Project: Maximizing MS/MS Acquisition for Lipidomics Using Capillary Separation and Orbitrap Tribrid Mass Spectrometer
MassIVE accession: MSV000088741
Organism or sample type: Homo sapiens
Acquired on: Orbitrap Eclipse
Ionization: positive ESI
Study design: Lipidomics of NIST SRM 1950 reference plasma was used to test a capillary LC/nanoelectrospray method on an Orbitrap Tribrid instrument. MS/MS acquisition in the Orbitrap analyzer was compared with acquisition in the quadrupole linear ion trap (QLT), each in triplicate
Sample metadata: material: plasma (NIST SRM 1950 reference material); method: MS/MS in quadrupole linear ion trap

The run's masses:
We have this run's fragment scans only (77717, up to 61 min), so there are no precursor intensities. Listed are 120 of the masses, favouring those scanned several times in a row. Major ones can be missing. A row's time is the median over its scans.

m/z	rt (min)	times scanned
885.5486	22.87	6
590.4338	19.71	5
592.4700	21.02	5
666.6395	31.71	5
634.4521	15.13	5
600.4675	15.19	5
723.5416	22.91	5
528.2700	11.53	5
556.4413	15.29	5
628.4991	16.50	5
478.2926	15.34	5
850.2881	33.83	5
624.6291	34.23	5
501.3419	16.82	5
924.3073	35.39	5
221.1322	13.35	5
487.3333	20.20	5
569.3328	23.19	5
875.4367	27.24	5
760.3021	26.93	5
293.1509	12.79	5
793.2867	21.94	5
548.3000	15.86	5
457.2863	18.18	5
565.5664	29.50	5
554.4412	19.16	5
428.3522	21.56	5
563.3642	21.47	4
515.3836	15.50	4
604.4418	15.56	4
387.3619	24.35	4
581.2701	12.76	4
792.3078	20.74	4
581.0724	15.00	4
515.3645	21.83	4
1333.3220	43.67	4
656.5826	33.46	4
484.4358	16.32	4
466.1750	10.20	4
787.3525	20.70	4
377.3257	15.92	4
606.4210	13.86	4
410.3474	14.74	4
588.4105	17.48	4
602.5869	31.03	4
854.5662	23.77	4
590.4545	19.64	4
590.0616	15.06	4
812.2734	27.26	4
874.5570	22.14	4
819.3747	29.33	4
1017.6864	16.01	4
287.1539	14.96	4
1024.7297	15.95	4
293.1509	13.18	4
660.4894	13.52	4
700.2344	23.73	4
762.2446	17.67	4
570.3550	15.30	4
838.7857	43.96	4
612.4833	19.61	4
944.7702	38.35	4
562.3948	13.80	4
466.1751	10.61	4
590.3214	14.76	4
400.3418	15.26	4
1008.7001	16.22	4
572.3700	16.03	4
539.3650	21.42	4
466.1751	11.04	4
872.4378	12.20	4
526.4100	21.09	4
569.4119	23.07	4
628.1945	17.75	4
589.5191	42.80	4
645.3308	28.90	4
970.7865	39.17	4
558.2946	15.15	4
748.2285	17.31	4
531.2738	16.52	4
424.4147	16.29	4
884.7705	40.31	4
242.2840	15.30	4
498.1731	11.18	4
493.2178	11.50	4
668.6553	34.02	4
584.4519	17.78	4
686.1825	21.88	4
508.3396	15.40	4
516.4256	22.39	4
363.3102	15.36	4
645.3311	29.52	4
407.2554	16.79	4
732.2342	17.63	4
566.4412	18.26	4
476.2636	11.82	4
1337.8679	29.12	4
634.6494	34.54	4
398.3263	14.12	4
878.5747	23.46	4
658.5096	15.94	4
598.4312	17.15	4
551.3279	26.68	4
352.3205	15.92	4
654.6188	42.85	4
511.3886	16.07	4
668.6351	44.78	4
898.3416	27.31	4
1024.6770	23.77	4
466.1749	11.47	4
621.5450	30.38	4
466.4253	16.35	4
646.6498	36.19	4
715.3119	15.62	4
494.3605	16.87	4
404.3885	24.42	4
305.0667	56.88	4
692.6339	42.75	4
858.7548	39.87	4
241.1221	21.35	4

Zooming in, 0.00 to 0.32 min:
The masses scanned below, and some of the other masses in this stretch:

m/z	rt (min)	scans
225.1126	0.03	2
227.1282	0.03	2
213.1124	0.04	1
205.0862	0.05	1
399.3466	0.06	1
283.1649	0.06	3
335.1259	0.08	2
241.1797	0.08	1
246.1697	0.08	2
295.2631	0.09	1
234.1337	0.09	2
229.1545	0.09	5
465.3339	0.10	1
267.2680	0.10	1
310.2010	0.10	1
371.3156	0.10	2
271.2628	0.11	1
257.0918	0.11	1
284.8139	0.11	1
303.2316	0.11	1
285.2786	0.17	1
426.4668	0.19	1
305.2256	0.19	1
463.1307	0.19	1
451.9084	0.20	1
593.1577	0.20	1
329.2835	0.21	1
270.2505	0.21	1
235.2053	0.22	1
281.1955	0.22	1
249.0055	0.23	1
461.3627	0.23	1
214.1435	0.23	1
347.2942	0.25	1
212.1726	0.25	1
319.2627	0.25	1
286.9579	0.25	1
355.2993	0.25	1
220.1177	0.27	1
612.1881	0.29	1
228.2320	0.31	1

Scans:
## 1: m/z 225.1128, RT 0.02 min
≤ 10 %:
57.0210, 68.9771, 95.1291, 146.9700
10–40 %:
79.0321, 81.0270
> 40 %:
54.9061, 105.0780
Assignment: Tentative composition C12H17O4+. A better scan would help confirm this. Much of the strong signal is not assigned to this ion.

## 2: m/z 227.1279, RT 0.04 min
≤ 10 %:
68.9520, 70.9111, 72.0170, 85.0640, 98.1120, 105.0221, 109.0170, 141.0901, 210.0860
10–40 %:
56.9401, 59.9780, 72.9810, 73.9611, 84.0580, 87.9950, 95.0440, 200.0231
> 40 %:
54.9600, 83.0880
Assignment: Composition C12H19O4+; not identified further. A better scan would help confirm this. Much of the strong signal is not assigned to this ion.

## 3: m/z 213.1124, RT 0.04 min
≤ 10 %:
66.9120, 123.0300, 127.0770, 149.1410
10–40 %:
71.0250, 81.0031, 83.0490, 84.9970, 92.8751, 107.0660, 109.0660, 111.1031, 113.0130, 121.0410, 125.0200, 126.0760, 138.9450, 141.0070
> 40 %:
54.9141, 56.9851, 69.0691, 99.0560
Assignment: Assigned product ions: 83.0490 C5H7O+, 69.0691 C5H9+. Tentative composition C11H17O4+. Much of the strong signal is not assigned to this ion.

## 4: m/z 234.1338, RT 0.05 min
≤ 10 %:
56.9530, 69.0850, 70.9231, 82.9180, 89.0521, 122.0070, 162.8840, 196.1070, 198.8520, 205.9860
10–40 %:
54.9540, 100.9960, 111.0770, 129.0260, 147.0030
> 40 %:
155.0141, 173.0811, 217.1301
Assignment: Tentative composition C10H20NO5+.

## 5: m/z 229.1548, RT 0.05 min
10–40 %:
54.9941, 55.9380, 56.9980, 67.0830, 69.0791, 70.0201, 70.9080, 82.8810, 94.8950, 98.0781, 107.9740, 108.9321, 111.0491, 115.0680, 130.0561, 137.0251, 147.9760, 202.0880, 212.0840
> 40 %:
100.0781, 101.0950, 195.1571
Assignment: Tentative composition C11H21N2O3+. Much of the strong signal is not assigned to this ion.

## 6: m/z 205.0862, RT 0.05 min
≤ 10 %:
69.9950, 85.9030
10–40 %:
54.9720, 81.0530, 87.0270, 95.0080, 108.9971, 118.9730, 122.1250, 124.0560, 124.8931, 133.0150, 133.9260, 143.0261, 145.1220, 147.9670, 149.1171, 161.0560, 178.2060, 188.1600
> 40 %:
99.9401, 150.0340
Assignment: Formula: undetermined. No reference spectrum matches.

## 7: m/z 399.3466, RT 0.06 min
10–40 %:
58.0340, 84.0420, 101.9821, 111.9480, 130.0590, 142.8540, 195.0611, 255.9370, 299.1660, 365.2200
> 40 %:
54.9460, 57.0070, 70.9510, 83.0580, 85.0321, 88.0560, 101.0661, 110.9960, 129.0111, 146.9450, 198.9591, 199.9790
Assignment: Tentative composition C24H47O4+. A better scan would help confirm this. Much of the strong signal is not assigned to this ion.

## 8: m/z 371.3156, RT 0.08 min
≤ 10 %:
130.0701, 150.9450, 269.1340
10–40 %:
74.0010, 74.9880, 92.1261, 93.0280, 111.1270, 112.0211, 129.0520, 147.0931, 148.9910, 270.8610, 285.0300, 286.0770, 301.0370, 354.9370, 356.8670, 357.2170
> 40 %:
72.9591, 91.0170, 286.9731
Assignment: Tentative composition C22H43O4+. Much of the strong signal is not assigned to this ion.

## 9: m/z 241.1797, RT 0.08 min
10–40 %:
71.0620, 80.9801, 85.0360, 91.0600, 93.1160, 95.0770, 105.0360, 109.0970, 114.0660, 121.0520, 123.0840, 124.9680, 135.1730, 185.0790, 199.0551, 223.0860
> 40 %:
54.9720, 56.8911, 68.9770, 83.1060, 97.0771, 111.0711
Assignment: Formula: undetermined. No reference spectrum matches.

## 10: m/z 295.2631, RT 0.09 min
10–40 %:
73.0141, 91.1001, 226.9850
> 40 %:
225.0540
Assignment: Likely siloxane background ion. A better scan would help confirm this.

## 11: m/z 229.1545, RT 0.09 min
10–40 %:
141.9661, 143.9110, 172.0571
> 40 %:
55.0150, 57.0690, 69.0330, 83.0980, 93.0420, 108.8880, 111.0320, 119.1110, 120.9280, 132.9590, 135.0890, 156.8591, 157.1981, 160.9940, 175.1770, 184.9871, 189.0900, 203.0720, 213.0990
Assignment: Tentative composition C11H21N2O3+. A better scan would help confirm this. Much of the strong signal is not assigned to this ion.

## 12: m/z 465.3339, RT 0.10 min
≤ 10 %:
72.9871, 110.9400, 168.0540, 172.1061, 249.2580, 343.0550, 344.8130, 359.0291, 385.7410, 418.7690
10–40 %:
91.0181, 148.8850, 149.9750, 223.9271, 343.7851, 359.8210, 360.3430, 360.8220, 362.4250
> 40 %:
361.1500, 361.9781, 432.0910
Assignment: Tentative composition C26H50KO4+. This ion alone may not settle the call. Much of the strong signal is not assigned to this ion.

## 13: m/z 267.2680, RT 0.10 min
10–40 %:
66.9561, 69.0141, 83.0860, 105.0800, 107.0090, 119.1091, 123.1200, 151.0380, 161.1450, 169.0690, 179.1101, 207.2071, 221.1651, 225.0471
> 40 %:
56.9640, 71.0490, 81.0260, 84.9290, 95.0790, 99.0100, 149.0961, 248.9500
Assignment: Tentative composition C18H35O+. Much of the strong signal is not assigned to this ion.

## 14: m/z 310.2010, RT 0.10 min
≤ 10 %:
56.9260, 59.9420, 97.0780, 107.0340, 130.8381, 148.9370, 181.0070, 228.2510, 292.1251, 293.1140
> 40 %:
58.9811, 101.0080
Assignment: Tentative composition C17H28NO4+. Much of the strong signal is not assigned to this ion.

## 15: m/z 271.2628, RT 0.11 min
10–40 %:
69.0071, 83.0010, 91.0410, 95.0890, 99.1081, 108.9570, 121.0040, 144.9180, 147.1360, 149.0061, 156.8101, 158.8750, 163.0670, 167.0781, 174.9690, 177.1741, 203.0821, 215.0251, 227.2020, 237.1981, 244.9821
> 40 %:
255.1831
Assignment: Tentative composition C17H35O2+. A better scan would help confirm this. Much of the strong signal is not assigned to this ion.

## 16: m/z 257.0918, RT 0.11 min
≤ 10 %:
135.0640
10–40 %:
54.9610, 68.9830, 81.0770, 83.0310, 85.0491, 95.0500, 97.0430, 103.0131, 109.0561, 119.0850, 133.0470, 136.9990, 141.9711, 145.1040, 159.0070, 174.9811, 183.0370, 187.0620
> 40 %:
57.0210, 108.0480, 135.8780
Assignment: Tentative composition C14H13N2O3+.

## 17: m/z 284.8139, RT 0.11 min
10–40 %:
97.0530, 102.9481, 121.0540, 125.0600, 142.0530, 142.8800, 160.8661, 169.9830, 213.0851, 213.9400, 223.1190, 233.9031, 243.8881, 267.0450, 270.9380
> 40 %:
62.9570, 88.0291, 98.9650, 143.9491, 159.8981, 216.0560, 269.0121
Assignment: Likely inorganic or metal-containing ion.

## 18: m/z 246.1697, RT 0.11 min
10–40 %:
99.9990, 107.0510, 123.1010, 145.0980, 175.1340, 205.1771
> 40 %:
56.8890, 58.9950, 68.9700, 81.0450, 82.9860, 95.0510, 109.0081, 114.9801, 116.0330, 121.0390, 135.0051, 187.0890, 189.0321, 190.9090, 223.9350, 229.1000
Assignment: Tentative composition C12H24NO4+. Much of the strong signal is not assigned to this ion.

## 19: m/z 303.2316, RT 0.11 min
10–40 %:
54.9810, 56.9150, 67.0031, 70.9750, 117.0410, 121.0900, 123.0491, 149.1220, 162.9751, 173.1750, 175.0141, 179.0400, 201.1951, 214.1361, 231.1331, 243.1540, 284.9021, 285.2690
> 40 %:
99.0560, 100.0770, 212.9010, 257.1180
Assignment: Tentative composition C20H31O2+. Much of the strong signal is not assigned to this ion.

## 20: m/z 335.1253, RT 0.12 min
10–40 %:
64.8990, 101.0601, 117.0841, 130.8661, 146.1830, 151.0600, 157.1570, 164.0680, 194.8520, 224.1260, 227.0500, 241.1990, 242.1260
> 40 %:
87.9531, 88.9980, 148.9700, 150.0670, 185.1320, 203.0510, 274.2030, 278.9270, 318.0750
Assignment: Tentative composition C19H20NaO4+. This ion alone may not settle the call. Much of the strong signal is not assigned to this ion.

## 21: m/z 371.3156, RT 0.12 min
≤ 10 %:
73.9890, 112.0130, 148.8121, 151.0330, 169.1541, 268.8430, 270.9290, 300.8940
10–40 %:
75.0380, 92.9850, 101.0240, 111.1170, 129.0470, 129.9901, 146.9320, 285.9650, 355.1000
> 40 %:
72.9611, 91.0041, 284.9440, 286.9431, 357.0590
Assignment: Fragment formulas: 111.1170 C8H15+, 101.0240 C4H5O3+. Tentative composition C22H43O4+. Much of the strong signal is not assigned to this ion.

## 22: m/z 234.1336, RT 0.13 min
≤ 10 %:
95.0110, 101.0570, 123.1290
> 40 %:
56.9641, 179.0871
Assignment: Tentative composition C10H20NO5+. A better scan would help confirm this. Much of the strong signal is not assigned to this ion.

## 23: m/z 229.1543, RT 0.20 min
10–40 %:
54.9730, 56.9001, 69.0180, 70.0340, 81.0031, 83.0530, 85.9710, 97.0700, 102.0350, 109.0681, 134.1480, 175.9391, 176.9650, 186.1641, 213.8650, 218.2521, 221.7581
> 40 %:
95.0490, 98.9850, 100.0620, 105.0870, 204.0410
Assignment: Tentative composition C11H21N2O3+. A better scan would help confirm this. Much of the strong signal is not assigned to this ion.

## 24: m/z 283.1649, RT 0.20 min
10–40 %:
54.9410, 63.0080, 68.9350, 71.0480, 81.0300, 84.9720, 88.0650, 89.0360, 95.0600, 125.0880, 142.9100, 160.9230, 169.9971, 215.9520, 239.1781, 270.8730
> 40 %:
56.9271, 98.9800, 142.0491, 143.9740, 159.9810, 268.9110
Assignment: Tentative composition C14H23N2O4+. A better scan would help confirm this. Much of the strong signal is not assigned to this ion.

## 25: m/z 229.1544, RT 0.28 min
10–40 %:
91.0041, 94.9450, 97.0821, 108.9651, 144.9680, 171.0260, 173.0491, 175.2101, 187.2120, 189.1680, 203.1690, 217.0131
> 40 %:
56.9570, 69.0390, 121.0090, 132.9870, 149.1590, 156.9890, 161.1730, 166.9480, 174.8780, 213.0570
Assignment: Tentative composition C11H21N2O3+. A better scan would help confirm this. Much of the strong signal is not assigned to this ion.

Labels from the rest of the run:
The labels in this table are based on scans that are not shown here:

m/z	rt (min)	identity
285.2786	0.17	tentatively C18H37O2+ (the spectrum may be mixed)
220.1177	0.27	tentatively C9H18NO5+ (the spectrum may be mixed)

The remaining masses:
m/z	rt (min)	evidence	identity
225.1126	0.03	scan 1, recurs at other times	tentatively C12H17O4+ (the spectrum may be mixed) (perhaps background, or a peak's tail)
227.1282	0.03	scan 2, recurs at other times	probably C12H19O4+ (the spectrum may be mixed) (perhaps background, or a peak's tail)
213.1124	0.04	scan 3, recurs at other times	tentatively C11H17O4+ (the spectrum may be mixed) (perhaps background, or a peak's tail)
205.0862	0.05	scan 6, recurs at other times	unassigned (perhaps background, or a peak's tail)
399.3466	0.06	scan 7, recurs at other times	tentatively C24H47O4+ (the spectrum may be mixed) (perhaps background, or a peak's tail)
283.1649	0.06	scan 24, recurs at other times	tentatively C14H23N2O4+ (the spectrum may be mixed) (perhaps background, or a peak's tail)
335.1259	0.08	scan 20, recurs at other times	tentatively C19H20NaO4+ (the spectrum may be mixed) (perhaps background, or a peak's tail)
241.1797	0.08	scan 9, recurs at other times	unassigned (perhaps background, or a peak's tail)
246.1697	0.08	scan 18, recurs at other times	tentatively C12H24NO4+ (the spectrum may be mixed) (perhaps background, or a peak's tail)
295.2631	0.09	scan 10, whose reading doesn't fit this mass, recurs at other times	unassigned (perhaps background, or a peak's tail)
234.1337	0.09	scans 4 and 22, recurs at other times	tentatively C10H20NO5+ (perhaps background, or a peak's tail)
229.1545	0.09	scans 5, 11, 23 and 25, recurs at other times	tentatively C11H21N2O3+ (the spectrum may be mixed) (perhaps background, or a peak's tail)
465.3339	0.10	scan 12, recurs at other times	tentatively C26H50KO4+ (the spectrum may be mixed) (perhaps background, or a peak's tail)
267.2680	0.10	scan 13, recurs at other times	tentatively C18H35O+ (the spectrum may be mixed) (perhaps background, or a peak's tail)
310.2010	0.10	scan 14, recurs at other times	tentatively C17H28NO4+ (the spectrum may be mixed) (perhaps background, or a peak's tail)
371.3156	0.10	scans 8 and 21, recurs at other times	tentatively C22H43O4+ (the spectrum may be mixed) (perhaps background, or a peak's tail)
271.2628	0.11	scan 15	tentatively C17H35O2+ (the spectrum may be mixed)
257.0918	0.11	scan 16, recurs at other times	tentatively C14H13N2O3+ (perhaps background, or a peak's tail)
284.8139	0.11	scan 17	probably an inorganic or metal-containing ion
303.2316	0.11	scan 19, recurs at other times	tentatively C20H31O2+ (the spectrum may be mixed) (perhaps background, or a peak's tail)
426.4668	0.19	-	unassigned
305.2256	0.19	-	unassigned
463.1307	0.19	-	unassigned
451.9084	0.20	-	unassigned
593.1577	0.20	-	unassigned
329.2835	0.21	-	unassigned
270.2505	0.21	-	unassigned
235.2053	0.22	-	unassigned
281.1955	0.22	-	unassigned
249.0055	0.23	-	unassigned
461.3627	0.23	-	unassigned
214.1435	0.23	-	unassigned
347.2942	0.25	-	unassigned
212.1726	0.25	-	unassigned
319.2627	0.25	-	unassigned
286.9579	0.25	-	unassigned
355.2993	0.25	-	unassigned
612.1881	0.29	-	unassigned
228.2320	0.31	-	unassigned